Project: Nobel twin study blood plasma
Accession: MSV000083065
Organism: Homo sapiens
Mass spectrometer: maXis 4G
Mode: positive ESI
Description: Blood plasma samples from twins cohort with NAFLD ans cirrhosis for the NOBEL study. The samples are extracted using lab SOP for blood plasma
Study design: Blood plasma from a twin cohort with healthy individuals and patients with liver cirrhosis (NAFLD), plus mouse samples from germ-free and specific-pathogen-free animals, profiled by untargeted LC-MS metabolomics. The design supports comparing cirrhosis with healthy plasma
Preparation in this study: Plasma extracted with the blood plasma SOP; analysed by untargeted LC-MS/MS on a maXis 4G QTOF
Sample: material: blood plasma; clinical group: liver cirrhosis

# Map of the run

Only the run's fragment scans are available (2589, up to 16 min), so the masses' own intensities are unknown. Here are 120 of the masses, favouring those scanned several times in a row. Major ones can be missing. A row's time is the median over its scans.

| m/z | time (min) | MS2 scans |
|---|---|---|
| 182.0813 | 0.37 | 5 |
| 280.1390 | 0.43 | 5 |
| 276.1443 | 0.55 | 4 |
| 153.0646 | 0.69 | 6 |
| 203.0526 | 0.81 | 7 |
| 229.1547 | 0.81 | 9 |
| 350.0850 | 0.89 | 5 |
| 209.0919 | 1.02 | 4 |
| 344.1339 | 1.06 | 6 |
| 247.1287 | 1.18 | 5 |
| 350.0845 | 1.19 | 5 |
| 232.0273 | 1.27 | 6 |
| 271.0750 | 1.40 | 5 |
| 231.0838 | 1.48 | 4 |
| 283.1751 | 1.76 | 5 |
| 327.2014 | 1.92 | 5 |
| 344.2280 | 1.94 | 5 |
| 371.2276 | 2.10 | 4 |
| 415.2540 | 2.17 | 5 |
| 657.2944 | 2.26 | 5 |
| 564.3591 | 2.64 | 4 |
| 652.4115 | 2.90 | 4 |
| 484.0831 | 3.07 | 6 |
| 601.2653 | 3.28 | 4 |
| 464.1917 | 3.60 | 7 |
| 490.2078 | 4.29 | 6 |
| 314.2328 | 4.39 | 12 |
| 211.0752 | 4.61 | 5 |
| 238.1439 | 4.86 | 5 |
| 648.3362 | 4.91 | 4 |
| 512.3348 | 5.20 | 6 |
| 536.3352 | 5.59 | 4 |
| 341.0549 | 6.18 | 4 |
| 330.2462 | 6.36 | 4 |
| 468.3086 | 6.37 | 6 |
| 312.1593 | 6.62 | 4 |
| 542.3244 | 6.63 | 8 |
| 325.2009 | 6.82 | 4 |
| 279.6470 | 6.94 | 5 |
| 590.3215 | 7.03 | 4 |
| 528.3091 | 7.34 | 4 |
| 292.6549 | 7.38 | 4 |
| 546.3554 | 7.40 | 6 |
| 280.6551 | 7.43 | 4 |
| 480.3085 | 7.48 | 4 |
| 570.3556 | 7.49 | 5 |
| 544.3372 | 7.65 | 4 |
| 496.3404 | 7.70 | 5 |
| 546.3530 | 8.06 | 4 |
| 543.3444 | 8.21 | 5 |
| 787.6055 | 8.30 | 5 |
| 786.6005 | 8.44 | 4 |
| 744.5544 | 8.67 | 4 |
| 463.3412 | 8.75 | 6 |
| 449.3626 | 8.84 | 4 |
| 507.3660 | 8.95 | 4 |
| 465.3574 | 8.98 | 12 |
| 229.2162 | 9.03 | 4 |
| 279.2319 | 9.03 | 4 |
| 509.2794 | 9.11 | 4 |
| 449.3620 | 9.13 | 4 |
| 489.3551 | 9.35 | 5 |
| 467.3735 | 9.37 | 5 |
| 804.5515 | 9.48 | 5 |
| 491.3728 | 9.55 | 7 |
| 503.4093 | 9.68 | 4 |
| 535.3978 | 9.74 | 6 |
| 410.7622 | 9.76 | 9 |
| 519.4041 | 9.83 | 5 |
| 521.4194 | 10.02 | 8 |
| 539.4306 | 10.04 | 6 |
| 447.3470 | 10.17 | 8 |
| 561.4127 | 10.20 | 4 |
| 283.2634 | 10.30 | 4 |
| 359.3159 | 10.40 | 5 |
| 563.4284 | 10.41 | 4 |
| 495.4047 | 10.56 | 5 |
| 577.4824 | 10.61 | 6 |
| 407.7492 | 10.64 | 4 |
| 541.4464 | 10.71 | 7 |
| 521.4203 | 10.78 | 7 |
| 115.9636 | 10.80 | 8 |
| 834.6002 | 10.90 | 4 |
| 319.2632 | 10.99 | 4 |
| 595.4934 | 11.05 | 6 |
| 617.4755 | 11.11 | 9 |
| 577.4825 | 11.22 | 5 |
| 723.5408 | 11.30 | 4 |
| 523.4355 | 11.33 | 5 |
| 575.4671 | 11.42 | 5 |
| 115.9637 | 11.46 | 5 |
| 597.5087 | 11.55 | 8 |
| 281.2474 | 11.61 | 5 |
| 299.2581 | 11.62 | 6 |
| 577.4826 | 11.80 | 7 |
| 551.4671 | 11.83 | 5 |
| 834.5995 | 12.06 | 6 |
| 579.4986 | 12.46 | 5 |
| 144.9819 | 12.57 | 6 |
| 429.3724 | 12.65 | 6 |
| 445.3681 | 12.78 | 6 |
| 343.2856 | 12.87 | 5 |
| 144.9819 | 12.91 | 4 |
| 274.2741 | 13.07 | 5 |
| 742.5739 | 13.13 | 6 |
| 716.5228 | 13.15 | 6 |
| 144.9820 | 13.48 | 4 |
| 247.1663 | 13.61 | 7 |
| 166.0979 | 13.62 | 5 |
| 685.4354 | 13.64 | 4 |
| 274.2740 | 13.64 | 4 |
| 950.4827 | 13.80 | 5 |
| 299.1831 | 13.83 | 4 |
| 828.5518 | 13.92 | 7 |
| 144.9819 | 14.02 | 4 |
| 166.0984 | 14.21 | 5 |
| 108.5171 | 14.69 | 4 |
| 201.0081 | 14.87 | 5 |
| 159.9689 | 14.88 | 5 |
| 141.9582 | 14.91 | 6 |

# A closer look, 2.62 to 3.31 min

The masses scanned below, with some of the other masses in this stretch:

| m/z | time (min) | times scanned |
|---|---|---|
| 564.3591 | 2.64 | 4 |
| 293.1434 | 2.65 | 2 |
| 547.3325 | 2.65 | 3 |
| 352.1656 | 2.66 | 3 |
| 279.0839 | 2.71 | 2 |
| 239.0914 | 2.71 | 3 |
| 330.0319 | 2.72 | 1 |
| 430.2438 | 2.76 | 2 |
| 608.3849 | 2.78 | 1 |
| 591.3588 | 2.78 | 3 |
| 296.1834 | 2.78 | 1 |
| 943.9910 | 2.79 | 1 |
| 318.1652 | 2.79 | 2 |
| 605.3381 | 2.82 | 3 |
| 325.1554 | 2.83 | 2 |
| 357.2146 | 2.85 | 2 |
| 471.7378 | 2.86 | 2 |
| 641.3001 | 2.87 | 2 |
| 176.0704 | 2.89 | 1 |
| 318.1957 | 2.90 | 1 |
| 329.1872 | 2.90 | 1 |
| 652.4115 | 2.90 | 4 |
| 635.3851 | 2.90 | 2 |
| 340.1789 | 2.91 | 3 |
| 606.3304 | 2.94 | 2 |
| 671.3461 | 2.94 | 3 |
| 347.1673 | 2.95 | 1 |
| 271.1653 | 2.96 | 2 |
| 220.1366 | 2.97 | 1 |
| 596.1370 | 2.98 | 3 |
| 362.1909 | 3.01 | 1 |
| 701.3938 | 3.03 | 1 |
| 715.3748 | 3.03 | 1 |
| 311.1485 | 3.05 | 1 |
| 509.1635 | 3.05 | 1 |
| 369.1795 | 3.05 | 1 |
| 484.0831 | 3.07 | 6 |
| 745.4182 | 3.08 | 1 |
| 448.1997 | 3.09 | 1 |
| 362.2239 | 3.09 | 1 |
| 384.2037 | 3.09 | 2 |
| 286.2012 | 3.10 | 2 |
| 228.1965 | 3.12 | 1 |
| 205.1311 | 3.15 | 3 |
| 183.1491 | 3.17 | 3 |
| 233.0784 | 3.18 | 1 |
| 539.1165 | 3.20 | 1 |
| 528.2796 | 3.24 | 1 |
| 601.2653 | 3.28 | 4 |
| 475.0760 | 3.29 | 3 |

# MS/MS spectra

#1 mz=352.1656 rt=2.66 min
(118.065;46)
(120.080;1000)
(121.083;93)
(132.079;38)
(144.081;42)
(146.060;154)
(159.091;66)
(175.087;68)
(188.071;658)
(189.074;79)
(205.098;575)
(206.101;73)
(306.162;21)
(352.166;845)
Putatively H-phe-trp-oh (C20H21N3O3, [M+H]+): NC(Cc1ccccc1)C(=O)NC(Cc1c[nH]c2ccccc12)C(=O)O. Class: Carboxylic acids and derivatives.
Assigned peaks:
- 120.080 = C8H10N+ phenylalanine immonium
- 146.060 = C9H8NO+
- 159.091 = C10H11N2+ tryptophan immonium
- 188.071 = C11H10NO2+ (piece *C(Cc1c[nH]c2ccccc12)C(=O)O)
- 352.166 = precursor

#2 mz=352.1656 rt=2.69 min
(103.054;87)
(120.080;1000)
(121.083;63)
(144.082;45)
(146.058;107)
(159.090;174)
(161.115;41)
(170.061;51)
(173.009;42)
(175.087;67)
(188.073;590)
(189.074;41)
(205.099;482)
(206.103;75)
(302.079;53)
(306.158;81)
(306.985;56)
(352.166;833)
Ion formula C20H22N3O3+; adduct and structure open. A better scan would help confirm this.

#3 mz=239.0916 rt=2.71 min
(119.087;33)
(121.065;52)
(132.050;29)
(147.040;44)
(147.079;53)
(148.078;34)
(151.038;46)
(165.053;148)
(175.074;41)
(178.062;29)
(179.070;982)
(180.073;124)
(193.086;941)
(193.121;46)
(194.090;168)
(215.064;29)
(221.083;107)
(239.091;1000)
C12H15O5+; most likely C12H14O5 as [M+H]+. No structure assigned. A better scan would help confirm this.
Ranked candidates for C12H14O5 [M+H]+:
- 3-carboxy-4-methyl-5-propylene-2-furanpropanoic acid, CC=Cc1oc(CCC(=O)O)c(C(=O)O)c1C: 32%
- 3,4-dimethyl-5-carboxyethyl-2-furanacrylic acid, Cc1c(C=CC(=O)O)oc(CCC(=O)O)c1C: 13%
- CC1=CC(=O)C(CC(=O)O)(CC(=O)O)C(C)=C1: 3%
- CC1=CC=C(C)C(CC(=O)O)(CC(=O)O)C1=O: 3%
- something else: 49%
Assigned peaks:
- 121.065 = C8H9O+
- 151.038 = C8H7O3+ loss of C4H8O2
- 165.053 = C9H9O3+ loss of C3H6O2
- 179.070 = C10H11O3+ loss of C2H4O2
- 193.086 = C11H13O3+ loss of CH2O2
- 239.091 = precursor

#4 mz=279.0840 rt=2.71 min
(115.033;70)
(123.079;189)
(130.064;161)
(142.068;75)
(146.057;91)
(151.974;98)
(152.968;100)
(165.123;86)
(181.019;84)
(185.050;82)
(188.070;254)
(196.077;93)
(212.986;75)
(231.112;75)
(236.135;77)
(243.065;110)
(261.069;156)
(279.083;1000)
Ion formula probably C12H16NaO6+. A better scan would help confirm this.

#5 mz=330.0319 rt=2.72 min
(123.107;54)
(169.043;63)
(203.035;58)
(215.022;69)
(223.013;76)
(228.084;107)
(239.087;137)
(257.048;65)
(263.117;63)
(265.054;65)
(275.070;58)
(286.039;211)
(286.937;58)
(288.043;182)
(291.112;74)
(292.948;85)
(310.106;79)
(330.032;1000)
Ion formula probably C15H14ClNNaO2S+. Another ion of the same compound would help confirm this.

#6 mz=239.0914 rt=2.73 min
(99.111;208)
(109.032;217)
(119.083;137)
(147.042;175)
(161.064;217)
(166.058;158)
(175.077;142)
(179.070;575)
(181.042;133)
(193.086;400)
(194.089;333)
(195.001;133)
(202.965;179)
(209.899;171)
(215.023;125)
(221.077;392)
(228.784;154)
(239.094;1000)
Neutral losses: CH2O2 to 193.086, C2H4O2 to 179.070.

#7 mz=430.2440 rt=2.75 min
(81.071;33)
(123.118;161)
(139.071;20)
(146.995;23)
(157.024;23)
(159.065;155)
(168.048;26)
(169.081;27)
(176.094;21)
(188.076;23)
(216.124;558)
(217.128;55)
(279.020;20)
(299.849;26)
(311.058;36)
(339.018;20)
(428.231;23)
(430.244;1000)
Ion formula C21H36NO8+; adduct and structure open. A better scan would help confirm this.

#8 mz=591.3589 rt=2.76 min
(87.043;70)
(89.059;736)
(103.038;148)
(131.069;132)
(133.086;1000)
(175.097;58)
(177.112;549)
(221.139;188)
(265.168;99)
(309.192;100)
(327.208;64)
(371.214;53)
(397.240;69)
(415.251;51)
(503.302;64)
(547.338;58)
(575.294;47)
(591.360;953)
C26H55O14+; most likely C26H54O14 as [M+H]+. No structure assigned. Likely class: Organooxygen compounds.
Assigned peaks:
- 87.043 = C4H7O2+
- 89.059 = C4H9O2+
- 103.038 = C4H7O3+
- 133.086 = C6H13O3+
- 175.097 = C8H15O4+
- 177.112 = C8H17O4+
- 591.360 = precursor

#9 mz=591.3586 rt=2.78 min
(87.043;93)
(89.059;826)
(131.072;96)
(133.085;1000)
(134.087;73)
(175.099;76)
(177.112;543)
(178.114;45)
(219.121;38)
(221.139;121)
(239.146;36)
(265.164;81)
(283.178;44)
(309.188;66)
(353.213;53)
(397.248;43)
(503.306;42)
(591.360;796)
C26H55O14+; most likely C26H54O14 as [M+H]+. No structure assigned. Likely class: Organooxygen compounds.
Assigned peaks:
- 87.043 = C4H7O2+
- 89.059 = C4H9O2+
- 133.085 = C6H13O3+
- 177.112 = C8H17O4+
- 265.164 = C12H25O6+
- 503.306 = C22H47O12+ loss of C4H8O2

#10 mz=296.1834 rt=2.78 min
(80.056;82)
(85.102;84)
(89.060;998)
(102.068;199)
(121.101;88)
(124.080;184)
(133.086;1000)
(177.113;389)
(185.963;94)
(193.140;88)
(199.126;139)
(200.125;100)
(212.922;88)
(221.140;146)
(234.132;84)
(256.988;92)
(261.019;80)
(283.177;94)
A weak lead: CAR 7:0, C14H27NO4, [M+Na]+. Another ion of the same compound would help confirm this.
Assigned peaks:
- 121.101 = C9H13+
- 200.125 = C8H19NNaO3+ loss of C6H8O

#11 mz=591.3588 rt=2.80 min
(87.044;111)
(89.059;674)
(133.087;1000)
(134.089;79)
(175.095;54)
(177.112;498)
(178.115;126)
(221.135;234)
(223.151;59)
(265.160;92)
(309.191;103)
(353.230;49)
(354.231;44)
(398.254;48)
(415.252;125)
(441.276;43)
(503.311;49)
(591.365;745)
By mass alone: 89.059 C4H9O2+, 87.044 C4H7O2+. Often a marker: 89.059 (polyethylene glycol unit); isomers are possible.

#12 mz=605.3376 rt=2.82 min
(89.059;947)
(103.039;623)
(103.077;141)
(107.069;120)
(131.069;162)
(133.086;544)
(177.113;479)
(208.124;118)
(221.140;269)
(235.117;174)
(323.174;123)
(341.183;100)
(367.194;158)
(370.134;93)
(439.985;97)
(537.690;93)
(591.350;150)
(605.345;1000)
By mass alone: 133.086 C6H13O3+, 103.039 C4H7O3+, 89.059 C4H9O2+. Often a marker: 133.086 (polyethylene glycol unit), 89.059 (polyethylene glycol unit); isomers are possible.

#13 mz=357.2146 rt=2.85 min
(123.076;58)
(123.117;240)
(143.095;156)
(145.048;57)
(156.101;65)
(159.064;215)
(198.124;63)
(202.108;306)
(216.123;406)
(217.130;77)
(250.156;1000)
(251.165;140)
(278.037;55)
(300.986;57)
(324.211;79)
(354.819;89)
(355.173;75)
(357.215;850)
By mass alone: 156.101 C8H14NO2+, 123.117 C9H15+.

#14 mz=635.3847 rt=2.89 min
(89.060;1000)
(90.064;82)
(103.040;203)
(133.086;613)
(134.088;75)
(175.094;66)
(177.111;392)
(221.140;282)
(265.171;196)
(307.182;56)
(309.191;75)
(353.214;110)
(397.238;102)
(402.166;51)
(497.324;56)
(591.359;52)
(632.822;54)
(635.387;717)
[M+H]+ of C28H58O15, probably HO-PEG14-OH, OCCOCCOCCOCCOCCOCCOCCOCCOCCOCCOCCOCCOCCOCCO. Likely class: Organooxygen compounds.
Ranked candidates for C28H58O15 [M+H]+:
- HO-PEG14-OH, OCCOCCOCCOCCOCCOCCOCCOCCOCCOCCOCCOCCOCCOCCO: 83%
- something else: 17%
Assigned peaks:
- 89.060 = C4H9O2+ (piece *CCOCCO)
- 133.086 = C6H13O3+ (piece *CCOCCOCCO)
- 177.111 = C8H17O4+ (piece *CCOCCOCCOCCO)
- 309.191 = C14H29O7+ (piece *CCOCCOCCOCCOCCOCCOCCO)
- 635.387 = precursor

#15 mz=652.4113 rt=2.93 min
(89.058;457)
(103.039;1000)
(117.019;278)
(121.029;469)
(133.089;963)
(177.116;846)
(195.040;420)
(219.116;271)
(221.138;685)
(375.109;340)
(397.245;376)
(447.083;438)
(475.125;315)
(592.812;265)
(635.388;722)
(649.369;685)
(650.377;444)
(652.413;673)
Comes out with scan 14, and together they fit one molecule, C28H58O15, as [M+H]+ there and [M+NH4]+ here. So this ion is probably C28H62NO15+.

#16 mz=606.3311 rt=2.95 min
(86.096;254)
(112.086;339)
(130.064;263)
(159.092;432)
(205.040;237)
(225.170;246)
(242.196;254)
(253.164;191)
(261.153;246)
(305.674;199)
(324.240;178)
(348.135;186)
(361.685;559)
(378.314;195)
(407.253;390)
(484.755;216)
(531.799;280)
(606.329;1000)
By mass alone: 130.064 C9H8N+, 86.096 C5H12N+. Often a marker: 130.064 (indole methylene), 86.096 (leucine or isoleucine immonium); isomers are possible.

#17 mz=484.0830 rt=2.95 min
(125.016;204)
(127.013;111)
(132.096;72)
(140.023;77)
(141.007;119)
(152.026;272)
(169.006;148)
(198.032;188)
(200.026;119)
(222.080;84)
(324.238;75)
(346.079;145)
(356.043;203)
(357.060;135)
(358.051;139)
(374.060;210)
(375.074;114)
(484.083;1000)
Likely O=C(O)C1OC(OC(=O)C(c2ccccc2Cl)N2CCc3sccc3C2)C(O)C(O)C1O or a close isomer (C21H22ClNO8S, [M+H]+). Likely class: Organooxygen compounds.
Assigned peaks:
- 125.016 = C7H6Cl+
- 152.026 = C8H7ClN+
- 200.026 = C12H7ClN+
- 346.079 = C19H19ClO2S+•
- 356.043 = C14H14NO8S+
- 357.060 = C18H13O8+
- 358.051 = C15H17ClNO5S+
- 374.060 = C19H17ClNO3S+
- 484.083 = precursor

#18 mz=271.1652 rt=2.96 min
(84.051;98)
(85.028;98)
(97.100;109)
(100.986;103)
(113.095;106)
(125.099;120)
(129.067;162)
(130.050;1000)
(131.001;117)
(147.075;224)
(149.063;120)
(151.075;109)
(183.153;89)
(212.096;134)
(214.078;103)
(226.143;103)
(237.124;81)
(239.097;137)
C13H23N2O4+; most likely C13H22N2O4 as [M+H]+. No structure assigned. Likely class: Carboxylic acids and derivatives.
Assigned peaks:
- 85.028 = C4H5O2+
- 97.100 = C7H13+
- 100.986 = C3HO4+
- 113.095 = C7H13O+
- 130.050 = C5H8NO3+
- 147.075 = C5H11N2O3+
- 151.075 = C9H11O2+
- 226.143 = C12H20NO3+ loss of CH3NO

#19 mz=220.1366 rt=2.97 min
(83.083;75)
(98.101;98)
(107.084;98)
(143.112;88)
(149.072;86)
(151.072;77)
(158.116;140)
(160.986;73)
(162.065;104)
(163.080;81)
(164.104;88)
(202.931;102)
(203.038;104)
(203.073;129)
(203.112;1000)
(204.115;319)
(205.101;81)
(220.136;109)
Ion formula probably C10H22NO2S+. A better scan would help confirm this.

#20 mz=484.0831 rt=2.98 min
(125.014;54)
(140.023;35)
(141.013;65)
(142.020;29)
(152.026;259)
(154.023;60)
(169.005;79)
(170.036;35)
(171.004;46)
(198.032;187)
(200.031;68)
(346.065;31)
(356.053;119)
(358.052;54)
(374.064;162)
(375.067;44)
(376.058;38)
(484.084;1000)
Tentatively O=C(O)C1OC(OC(=O)C(c2ccccc2Cl)N2CCc3sccc3C2)C(O)C(O)C1O or a related isomer (C21H22ClNO8S, [M+H]+). Likely class: Organooxygen compounds.
Ranked candidates for C21H22ClNO8S [M+H]+:
- O=C(O)C1OC(OC(=O)C(c2ccccc2Cl)N2CCc3sccc3C2)C(O)C(O)C1O: 45%
- something else: 55%
Assigned peaks:
- 125.014 = C7H6Cl+
- 141.013 = C4H10ClOS+
- 152.026 = C8H7ClN+
- 169.005 = C8H6ClO2+
- 170.036 = C8H9ClNO+
- 171.004 = C8H8ClS+
- 200.031 = C5H11ClNO5+
- 346.065 = C18H17ClNO2S+
- 356.053 = C15H15ClNO7+
- 374.064 = C15H17ClNO8+
- 376.058 = C18H15ClNO6+
- 484.084 = precursor

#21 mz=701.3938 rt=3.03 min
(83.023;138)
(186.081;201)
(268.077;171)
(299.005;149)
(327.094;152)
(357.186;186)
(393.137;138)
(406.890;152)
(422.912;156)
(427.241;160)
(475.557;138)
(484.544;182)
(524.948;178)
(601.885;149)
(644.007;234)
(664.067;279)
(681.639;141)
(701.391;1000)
Ion formula probably C30H62NaO16+. Another ion of the same compound would help confirm this. Some main peaks are unassigned, so the spectrum may be mixed.

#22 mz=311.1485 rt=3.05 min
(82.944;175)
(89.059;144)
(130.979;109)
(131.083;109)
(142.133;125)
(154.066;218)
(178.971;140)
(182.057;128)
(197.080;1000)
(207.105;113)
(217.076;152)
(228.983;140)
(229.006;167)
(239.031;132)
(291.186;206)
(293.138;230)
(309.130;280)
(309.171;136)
Ion formula probably C16H23O6+. Some main peaks are unassigned, so the spectrum may be mixed.

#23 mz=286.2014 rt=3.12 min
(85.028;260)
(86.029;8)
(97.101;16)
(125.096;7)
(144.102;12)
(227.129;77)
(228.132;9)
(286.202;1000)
Ion formula C15H28NO4+; adduct and structure open. Likely class: Fatty Acyls.
Assigned peaks:
- 85.028 = C4H5O2+
- 97.101 = C7H13+
- 144.102 = C7H14NO2+
- 286.202 = precursor

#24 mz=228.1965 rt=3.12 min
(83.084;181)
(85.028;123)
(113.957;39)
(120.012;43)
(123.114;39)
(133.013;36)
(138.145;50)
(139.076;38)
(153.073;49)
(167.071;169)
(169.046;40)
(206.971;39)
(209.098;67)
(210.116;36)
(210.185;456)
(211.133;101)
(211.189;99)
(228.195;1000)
Neutral losses: H2O to 210.185. By mass alone: 85.028 C4H5O2+.

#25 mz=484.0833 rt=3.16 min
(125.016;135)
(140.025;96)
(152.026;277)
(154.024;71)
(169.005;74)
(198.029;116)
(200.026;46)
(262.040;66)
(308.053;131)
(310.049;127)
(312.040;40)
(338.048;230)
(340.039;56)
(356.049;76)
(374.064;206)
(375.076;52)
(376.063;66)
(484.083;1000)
C21H23ClNO8S+; most likely C21H22ClNO8S as [M+H]+. No structure assigned.
Ranked candidates for C21H22ClNO8S [M+H]+:
- O=C(O)C1OC(OC(=O)C(c2ccccc2Cl)N2CCc3sccc3C2)C(O)C(O)C1O: 55%
- something else: 45%
Assigned peaks:
- 140.025 = C7H7ClN+
- 152.026 = C8H7ClN+
- 169.005 = C8H6ClO2+
- 200.026 = C12H7ClN+
- 308.053 = C11H15ClNO7+
- 310.049 = C14H14O6S+•
- 338.048 = C18H12NO4S+
- 340.039 = C15H15ClNO4S+
- 356.049 = C19H15ClNO2S+
- 375.076 = C18H17NO6S+•
- 376.063 = C21H14NO4S+
- 484.083 = precursor

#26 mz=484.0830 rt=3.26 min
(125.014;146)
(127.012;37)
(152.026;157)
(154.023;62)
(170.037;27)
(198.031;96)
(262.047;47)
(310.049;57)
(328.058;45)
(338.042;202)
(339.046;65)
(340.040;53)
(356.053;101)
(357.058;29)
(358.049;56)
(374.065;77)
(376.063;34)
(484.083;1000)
C21H23ClNO8S+; most likely C21H22ClNO8S as [M+H]+. No structure assigned. Likely class: Organooxygen compounds.
Ranked candidates for C21H22ClNO8S [M+H]+:
- O=C(O)C1OC(OC(=O)C(c2ccccc2Cl)N2CCc3sccc3C2)C(O)C(O)C1O: 57%
- something else: 43%
Assigned peaks:
- 152.026 = C8H7ClN+
- 170.037 = C8H9ClNO+
- 198.031 = C9H9ClNO2+
- 262.047 = C10H13ClNO5+
- 310.049 = C11H17ClNO5S+
- 328.058 = C14H15ClNO6+
- 338.042 = C15H13ClNO6+
- 340.040 = C15H15ClNO4S+
- 356.053 = C15H15ClNO7+
- 358.049 = C15H17ClNO5S+
- 376.063 = C21H14NO4S+
- 484.083 = precursor

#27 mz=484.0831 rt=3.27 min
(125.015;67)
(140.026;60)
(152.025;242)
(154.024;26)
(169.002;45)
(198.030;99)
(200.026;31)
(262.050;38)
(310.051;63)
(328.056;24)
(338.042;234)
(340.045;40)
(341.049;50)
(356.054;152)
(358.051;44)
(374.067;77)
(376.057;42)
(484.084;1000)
C21H23ClNO8S+; most likely C21H22ClNO8S as [M+H]+. No structure assigned.
Ranked candidates for C21H22ClNO8S [M+H]+:
- O=C(O)C1OC(OC(=O)C(c2ccccc2Cl)N2CCc3sccc3C2)C(O)C(O)C1O: 57%
- something else: 43%
Assigned peaks:
- 125.015 = C7H6Cl+
- 140.026 = C7H7ClN+
- 152.025 = C8H7ClN+
- 198.030 = C9H9ClNO2+
- 200.026 = C12H7ClN+
- 310.051 = C11H17ClNO5S+
- 328.056 = C18H15ClNOS+
- 338.042 = C15H13ClNO6+
- 356.054 = C15H16O8S+•
- 358.051 = C15H17ClNO5S+
- 376.057 = C18H15ClNO6+
- 484.084 = precursor

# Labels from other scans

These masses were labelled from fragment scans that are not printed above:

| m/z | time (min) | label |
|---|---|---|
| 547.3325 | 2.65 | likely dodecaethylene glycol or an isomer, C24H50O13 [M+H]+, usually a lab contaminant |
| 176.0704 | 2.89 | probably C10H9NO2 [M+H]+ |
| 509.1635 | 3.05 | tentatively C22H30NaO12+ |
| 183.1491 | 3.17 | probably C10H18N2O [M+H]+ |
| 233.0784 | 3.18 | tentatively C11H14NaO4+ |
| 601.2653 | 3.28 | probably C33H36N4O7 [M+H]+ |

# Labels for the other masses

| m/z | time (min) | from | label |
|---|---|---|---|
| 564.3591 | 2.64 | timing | probably [M+NH4]+ of the molecule that gives 547.3325 (likely dodecaethylene glycol or an isomer), usually a lab contaminant |
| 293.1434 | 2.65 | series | probably a PEG-type polymer or detergent, in a series 44.026 Da apart in neutral mass |
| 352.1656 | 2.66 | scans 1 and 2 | putatively H-phe-trp-oh, C20H21N3O3 [M+H]+ |
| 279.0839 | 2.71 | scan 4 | tentatively C12H16NaO6+ |
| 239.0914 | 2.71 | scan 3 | probably C12H14O5 [M+H]+ |
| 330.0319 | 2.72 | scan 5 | tentatively C15H14ClNNaO2S+ |
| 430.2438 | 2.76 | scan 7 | probably C21H36NO8+ |
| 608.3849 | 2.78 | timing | probably [M+NH4]+ of the molecule that gives 591.3588 (C26H54O14), in a PEG-type series, so probably a contaminant |
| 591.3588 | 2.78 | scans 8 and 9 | probably C26H54O14 [M+H]+, in a PEG-type series, so probably a contaminant |
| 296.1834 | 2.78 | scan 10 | tentatively CAR 7:0, C14H27NO4 [M+Na]+ |
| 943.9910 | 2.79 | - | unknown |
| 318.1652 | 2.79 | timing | probably [M+2Na-H]+ of the molecule that gives 296.1834 (tentatively CAR 7:0) |
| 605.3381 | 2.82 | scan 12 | unknown |
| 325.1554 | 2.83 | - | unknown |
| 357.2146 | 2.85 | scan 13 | unknown |
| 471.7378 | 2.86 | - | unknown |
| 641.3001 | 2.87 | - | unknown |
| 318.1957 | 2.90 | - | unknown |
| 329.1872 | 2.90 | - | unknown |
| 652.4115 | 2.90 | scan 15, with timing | probably [M+NH4]+ of the molecule that gives 635.3851 (likely HO-PEG14-OH), usually a lab contaminant |
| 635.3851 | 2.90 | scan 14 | likely HO-PEG14-OH, C28H58O15 [M+H]+, usually a lab contaminant |
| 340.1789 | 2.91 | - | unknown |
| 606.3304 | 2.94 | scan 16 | unknown |
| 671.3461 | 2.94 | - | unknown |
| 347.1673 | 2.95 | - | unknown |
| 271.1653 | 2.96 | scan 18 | probably C13H22N2O4 [M+H]+ |
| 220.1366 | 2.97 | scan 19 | tentatively C10H22NO2S+ |
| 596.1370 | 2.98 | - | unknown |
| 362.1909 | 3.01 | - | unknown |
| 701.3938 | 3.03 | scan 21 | tentatively C30H62NaO16+ (the spectrum may be mixed) |
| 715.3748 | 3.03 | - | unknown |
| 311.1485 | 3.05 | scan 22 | tentatively C16H23O6+ (the spectrum may be mixed) |
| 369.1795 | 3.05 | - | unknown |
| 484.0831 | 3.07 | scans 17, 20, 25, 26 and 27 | likely O=C(O)C1OC(OC(=O)C(c2ccccc2Cl)N2CCc3sccc3C2)C(O)C(O)C1O or an isomer, C21H22ClNO8S [M+H]+ |
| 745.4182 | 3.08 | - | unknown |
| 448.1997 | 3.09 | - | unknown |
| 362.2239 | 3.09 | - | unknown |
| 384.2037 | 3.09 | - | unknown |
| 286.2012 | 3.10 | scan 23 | C15H28NO4+ |
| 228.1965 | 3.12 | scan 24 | unknown |
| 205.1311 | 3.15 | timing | probably [M+Na]+ of the molecule that gives 183.1491 (C10H18N2O) |
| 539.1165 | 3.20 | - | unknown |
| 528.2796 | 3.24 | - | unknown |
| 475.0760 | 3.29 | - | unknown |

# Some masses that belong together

- At 2.65 min, 2 masses probably come from one molecule, likely dodecaethylene glycol or an isomer (C24H50O13), usually a lab contaminant: 547.3325 [M+H]+ and 564.3591 [M+NH4]+.
- At 2.78 min, 2 masses probably come from one molecule, C26H54O14, in a PEG-type series, so probably a contaminant: 591.3588 [M+H]+ and 608.3849 [M+NH4]+.
- At 2.78 min, 2 masses probably come from one molecule, tentatively CAR 7:0 (C14H27NO4): 296.1834 [M+Na]+ and 318.1652 [M+2Na-H]+.
- At 2.90 min, 2 masses probably come from one molecule, likely HO-PEG14-OH (C28H58O15), usually a lab contaminant: 635.3851 [M+H]+ and 652.4115 [M+NH4]+.
- At 3.17 min, 2 masses probably come from one molecule, C10H18N2O: 183.1491 [M+H]+ and 205.1311 [M+Na]+.